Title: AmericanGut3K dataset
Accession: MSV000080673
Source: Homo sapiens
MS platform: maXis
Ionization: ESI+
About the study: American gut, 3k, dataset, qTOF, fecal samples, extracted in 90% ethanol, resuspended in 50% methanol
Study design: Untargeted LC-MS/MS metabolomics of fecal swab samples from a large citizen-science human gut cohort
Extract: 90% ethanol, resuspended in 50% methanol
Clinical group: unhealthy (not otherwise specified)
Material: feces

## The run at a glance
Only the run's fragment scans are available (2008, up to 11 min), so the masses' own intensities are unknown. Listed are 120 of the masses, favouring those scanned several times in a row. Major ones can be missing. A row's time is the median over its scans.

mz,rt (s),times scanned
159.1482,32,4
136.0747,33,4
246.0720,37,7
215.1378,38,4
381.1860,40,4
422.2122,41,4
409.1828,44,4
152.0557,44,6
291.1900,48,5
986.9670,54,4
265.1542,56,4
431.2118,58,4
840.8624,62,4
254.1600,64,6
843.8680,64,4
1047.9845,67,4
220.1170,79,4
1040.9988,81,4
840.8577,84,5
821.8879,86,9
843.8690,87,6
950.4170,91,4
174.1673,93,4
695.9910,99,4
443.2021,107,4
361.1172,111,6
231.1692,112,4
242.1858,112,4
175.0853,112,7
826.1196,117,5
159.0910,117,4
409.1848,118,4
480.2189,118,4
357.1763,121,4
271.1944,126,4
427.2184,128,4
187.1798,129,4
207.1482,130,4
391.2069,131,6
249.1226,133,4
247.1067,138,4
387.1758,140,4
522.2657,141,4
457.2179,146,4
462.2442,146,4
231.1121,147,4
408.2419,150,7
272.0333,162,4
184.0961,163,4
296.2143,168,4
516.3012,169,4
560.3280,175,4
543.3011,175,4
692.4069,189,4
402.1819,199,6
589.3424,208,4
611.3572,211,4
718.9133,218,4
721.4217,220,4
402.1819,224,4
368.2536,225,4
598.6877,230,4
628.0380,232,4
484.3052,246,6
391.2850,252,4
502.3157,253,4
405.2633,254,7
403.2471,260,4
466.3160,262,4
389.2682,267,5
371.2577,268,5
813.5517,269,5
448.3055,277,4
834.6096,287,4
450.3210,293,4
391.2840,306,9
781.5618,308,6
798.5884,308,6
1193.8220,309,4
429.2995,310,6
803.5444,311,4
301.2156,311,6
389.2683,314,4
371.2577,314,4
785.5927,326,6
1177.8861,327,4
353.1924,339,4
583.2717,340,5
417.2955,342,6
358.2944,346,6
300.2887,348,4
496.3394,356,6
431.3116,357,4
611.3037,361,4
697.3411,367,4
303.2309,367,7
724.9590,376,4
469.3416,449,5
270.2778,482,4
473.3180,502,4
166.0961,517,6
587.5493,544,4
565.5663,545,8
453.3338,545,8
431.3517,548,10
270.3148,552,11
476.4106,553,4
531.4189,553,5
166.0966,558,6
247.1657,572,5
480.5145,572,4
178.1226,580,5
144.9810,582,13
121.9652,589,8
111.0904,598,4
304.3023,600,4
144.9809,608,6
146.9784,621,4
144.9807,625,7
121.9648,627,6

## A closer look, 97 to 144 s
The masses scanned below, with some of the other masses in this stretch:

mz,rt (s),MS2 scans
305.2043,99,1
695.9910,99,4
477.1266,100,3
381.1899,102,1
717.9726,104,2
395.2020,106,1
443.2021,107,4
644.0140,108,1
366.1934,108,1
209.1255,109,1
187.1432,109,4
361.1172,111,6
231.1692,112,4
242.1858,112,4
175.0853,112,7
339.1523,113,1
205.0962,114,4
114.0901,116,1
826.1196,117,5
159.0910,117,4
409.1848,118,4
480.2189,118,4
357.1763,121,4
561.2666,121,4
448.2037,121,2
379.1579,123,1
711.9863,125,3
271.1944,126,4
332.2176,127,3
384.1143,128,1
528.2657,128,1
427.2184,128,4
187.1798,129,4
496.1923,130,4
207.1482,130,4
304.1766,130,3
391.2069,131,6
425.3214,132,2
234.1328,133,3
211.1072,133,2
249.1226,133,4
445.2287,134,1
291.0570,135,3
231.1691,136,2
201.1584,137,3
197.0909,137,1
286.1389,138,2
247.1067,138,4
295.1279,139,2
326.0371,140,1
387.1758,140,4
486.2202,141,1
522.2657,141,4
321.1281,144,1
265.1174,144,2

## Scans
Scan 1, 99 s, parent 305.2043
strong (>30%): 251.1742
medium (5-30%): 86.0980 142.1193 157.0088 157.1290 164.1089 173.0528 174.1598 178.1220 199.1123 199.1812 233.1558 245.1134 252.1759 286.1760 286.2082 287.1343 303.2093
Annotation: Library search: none. No formula scored well. By mass alone: 174.1598 C8H20N3O+.

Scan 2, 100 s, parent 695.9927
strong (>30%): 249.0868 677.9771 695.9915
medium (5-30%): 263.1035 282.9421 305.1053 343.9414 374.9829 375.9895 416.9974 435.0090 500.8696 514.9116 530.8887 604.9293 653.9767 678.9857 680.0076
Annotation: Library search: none. No formula scored well. Mass differences fit H2O to 677.9771, C2H2O to 653.9767.

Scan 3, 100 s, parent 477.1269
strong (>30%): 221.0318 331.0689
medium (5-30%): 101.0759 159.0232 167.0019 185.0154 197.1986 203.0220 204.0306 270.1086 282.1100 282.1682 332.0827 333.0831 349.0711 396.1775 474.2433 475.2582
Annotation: Likely metal adduct ion. A better scan would help confirm this. (p = 0.69)

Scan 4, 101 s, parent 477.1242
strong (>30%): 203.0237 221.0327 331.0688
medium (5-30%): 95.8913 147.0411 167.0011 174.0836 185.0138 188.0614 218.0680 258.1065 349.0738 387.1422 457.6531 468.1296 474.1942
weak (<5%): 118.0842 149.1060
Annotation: Likely metal adduct ion. A better scan would help confirm this. (p = 0.50)

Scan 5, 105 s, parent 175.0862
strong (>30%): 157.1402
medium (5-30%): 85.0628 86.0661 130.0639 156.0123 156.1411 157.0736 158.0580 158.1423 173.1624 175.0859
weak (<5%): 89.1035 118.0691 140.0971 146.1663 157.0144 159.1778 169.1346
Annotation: Composition C10H11N2O+; not identified further. A better scan would help confirm this.

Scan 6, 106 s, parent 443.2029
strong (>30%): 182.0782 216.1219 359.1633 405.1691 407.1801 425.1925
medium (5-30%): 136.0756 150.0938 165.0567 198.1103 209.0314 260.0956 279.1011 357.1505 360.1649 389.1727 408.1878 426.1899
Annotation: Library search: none. Ranked ion formulas (unconfirmed): C21H35N2O4S2+, score 0.08. Mass differences fit H2O to 425.1925, 2 H2O to 407.1801, 3 H2O to 389.1727.

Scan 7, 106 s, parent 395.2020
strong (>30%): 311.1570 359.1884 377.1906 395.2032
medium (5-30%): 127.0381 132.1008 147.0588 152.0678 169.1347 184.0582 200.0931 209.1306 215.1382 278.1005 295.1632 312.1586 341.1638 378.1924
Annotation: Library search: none. No formula scored well. Mass differences fit H2O to 377.1906, C6H12O6 to 215.1382.

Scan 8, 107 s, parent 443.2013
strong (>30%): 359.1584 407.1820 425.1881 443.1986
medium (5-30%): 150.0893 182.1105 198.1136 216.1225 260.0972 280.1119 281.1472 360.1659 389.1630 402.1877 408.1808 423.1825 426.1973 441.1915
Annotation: C20H31N2O9+; most likely C20H30N2O9 as [M+H]+. No structure assigned. (p = 0.74).
Candidates for C20H30N2O9 [M+H]+, with the chance of each: CC(C)C(NCC1(O)OCC(O)C(O)C1O)C(=O)NC(Cc1ccc(O)cc1)C(=O)O 0.17 | CC(C)C(NCC(=O)C(O)C(O)C(O)CO)C(=O)NC(Cc1ccc(O)cc1)C(=O)O (in silico) 0.08 | none of these 0.75

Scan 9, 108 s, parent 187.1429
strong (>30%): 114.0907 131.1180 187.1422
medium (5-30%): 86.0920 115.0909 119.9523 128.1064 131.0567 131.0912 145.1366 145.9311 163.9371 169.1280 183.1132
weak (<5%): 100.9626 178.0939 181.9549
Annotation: C9H19N2O2+; most likely C9H18N2O2 as [M+H]+. No structure assigned. A better scan would help confirm this. (p = 0.83)

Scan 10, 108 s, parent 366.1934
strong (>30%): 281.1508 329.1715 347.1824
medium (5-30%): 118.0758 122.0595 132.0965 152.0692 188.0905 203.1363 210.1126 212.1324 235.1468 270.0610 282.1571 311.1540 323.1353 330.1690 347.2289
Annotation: C20H24N5O2+; most likely C10H10N2O as [2M+NH4]+. No structure assigned. This ion alone may not settle the call. (p = 0.85)

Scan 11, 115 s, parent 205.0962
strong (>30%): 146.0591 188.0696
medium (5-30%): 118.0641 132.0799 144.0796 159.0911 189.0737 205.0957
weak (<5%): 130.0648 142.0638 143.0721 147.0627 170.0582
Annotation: Tryptophan, C11H12N2O2, [M+H]+, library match (level 2). SMILES OC(=O)C(N)Cc1c[nH]c2ccccc12 The isomer O=C(O)CNCc1c[nH]c2ccccc12 fits about as well. Belongs to Organoheterocyclic compounds > Indoles and derivatives.

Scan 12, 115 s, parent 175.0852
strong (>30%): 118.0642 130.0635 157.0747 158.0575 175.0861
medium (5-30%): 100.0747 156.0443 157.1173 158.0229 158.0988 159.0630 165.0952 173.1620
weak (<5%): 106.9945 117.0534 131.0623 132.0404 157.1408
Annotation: C10H11N2O+; most likely C10H10N2O as [M+H]+. No structure assigned. (p = 0.96).
Candidates for C10H10N2O [M+H]+, with the chance of each: 2-amino-1-(1H-indol-3-yl)ethanone, NCC(=O)c1c[nH]c2ccccc12 0.33 | none of these 0.67

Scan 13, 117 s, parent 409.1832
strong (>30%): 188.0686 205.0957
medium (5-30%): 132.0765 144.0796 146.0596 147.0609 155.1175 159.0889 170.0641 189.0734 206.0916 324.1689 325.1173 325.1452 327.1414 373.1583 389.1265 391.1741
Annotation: Elutes with scan 11, and the two masses fit one molecule, C11H12N2O2, as [M+H]+ there and [2M+H]+ here. That would make the ion C22H25N4O4+.

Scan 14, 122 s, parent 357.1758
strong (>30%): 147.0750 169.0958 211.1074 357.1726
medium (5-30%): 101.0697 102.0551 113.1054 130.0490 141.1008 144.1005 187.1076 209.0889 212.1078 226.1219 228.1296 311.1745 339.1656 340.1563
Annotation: C15H25N4O6+; most likely C15H24N4O6 as [M+H]+. No structure assigned. (p = 0.97). Class: Carboxylic acids and derivatives.
Candidates for C15H24N4O6 [M+H]+, with the chance of each: CC(C)CC1NC(=O)C(CC(=O)NC(CCC(N)=O)C(=O)O)NC1=O (in silico) 0.12 | none of these 0.88

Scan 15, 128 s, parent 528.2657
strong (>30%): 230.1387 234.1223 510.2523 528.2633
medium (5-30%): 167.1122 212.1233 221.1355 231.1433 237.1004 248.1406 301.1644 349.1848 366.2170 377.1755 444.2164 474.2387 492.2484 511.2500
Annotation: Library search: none. Ranked ion formulas (unconfirmed): C26H39N3NaO7+, score 0.13. Mass differences fit H2O to 510.2523.

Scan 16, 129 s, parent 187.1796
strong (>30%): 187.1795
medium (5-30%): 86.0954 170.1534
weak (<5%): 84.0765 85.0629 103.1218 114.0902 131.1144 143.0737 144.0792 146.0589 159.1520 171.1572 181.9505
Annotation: Composition C10H23N2O+; not identified further. (p = 1.00)

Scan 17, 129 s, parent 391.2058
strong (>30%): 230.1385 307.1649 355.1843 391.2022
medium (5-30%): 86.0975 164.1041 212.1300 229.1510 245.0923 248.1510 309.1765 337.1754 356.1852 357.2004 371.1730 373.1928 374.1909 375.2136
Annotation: C17H31N2O8+; most likely C17H30N2O8 as [M+H]+. No structure assigned. (p = 0.93) Class: Carboxylic acids and derivatives.

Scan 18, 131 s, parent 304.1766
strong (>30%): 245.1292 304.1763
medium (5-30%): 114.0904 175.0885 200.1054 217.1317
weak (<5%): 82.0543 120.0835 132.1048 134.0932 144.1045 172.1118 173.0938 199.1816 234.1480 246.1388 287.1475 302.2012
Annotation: Composition C14H26NO6+; not identified further. A better scan would help confirm this.

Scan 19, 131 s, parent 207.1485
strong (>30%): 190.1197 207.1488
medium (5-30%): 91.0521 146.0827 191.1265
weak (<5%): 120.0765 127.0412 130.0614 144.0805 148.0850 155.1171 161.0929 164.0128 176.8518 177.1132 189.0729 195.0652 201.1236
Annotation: Best ion formula, uncertain: C12H19N2O+. A better scan would help confirm this. (p = 0.72)

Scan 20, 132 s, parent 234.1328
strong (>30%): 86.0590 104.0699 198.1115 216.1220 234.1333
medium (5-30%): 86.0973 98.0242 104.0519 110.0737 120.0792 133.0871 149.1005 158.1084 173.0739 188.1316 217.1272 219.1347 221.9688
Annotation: C10H20NO5+; most likely C10H19NO5 as [M+H]+. No structure assigned. (p = 0.84).
Candidates for C10H19NO5 [M+H]+, with the chance of each: Hopantenic acid, CC(C)(CO)C(O)C(=O)NCCCC(=O)O 0.27 | CC(C)(NC(=O)C(O)C(C)(C)CO)C(=O)O 0.04 | none of these 0.69

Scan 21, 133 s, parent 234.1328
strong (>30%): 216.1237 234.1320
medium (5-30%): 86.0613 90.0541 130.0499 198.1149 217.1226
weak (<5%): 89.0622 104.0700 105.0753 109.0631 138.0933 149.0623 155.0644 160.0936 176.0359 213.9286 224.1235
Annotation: Best ion formula, uncertain: C10H20NO5+. (p = 0.84)

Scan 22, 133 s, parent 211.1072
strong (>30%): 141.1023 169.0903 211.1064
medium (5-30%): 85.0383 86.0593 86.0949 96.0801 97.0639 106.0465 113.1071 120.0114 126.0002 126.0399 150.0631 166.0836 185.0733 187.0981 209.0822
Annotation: Best ion formula, uncertain: C10H15N2O3+. (p = 0.53)

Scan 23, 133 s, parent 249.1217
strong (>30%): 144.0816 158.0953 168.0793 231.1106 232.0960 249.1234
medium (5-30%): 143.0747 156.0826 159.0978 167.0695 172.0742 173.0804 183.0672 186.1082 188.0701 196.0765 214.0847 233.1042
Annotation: Best ion formula, uncertain: C13H17N2O3+. (p = 0.57).
Candidates for C13H16N2O3 [M+H]+, with the chance of each: 2-amino-3-[2-(2-hydroxyethyl)-1H-indol-3-yl]propanoic acid, NC(Cc1c(CCO)[nH]c2ccccc12)C(=O)O 0.14 | none of these 0.86

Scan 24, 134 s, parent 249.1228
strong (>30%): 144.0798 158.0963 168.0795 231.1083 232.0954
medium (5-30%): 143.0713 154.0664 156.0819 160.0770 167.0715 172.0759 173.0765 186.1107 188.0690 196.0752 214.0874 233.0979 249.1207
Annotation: C13H17N2O3+; most likely C13H16N2O3 as [M+H]+. No structure assigned. (p = 0.75).
Candidates for C13H16N2O3 [M+H]+, with the chance of each: 2-amino-3-[2-(2-hydroxyethyl)-1H-indol-3-yl]propanoic acid, NC(Cc1c(CCO)[nH]c2ccccc12)C(=O)O 0.19 | NC(CC12OCCC1Nc1ccccc12)C(=O)O 0.03 | NC(CC12CCOC1Nc1ccccc12)C(=O)O 0.03 | none of these 0.75

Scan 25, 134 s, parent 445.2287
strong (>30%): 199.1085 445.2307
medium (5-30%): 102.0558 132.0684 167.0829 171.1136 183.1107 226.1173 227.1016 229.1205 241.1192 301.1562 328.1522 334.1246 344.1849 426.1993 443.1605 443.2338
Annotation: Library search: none. Ranked ion formulas (unconfirmed): C19H33N4O8+, score 0.10. By mass alone: 102.0558 C4H8NO2+.

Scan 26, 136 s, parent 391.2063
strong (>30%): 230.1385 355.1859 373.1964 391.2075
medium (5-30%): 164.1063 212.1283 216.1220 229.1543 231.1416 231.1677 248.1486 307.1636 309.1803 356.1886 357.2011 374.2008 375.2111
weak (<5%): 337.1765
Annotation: C17H31N2O8+; most likely C17H30N2O8 as [M+H]+. No structure assigned. (p = 0.81) Class: Carboxylic acids and derivatives.

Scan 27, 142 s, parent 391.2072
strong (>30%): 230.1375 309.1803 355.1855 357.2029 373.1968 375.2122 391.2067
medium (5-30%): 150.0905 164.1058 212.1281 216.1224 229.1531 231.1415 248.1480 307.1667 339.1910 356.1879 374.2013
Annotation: C17H31N2O8+; most likely C17H30N2O8 as [M+H]+. No structure assigned. (p = 0.81) Class: Carboxylic acids and derivatives.

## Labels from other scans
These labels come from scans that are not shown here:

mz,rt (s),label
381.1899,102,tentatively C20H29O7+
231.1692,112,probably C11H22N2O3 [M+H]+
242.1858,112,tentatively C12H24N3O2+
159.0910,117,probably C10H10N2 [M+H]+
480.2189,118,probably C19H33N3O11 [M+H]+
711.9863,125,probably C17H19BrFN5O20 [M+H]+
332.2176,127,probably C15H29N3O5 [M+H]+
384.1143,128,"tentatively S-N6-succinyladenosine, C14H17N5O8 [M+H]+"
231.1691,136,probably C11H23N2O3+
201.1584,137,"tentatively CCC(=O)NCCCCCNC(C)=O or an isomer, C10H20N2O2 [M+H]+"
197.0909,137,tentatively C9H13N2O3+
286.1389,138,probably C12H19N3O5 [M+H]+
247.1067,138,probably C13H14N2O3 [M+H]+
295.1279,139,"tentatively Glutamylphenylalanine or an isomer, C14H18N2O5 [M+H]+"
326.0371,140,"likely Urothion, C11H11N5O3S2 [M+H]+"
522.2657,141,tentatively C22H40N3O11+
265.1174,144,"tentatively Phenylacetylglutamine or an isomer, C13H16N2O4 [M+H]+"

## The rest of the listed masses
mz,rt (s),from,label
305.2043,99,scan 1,unknown
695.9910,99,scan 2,unknown
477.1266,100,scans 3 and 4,probably a metal adduct ion
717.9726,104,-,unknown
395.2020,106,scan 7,unknown
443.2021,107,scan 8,probably C20H30N2O9 [M+H]+
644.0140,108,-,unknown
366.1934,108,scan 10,probably C10H10N2O [2M+NH4]+
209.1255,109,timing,probably [M+Na]+ of the molecule that gives 187.1432 (C9H18N2O2)
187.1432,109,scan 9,probably C9H18N2O2 [M+H]+
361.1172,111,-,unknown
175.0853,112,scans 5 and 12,probably C10H10N2O [M+H]+
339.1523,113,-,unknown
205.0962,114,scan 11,"putatively Tryptophan or an isomer, C11H12N2O2 [M+H]+"
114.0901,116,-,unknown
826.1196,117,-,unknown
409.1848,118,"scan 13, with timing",probably [2M+H]+ of the molecule that gives 205.0962 (putatively Tryptophan or an isomer)
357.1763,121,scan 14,probably C15H24N4O6 [M+H]+
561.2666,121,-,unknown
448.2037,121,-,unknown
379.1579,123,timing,probably [M+Na]+ of the molecule that gives 357.1763 (C15H24N4O6)
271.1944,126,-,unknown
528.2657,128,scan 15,unknown
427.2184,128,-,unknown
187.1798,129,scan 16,C10H23N2O+
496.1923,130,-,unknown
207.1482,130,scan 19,tentatively C12H19N2O+
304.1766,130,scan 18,probably C14H26NO6+
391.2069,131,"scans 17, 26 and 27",probably C17H30N2O8 [M+H]+
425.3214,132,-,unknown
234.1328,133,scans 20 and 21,probably C10H19NO5 [M+H]+
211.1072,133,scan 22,tentatively C10H15N2O3+
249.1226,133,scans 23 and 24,probably C13H16N2O3 [M+H]+
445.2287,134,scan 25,unknown
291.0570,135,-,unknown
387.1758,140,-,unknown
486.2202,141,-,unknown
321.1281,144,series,"probably a PEG-type polymer or detergent, one of a series 44.026 Da apart in neutral mass"

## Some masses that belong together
- At 109 s, 2 masses probably come from one molecule, C9H18N2O2: 187.1432 [M+H]+ and 209.1255 [M+Na]+.
- At 114 s, 2 masses probably come from one molecule, putatively Tryptophan or an isomer (C11H12N2O2): 205.0962 [M+H]+ and 409.1848 [2M+H]+.
- At 121 s, 2 masses probably come from one molecule, C15H24N4O6: 357.1763 [M+H]+ and 379.1579 [M+Na]+.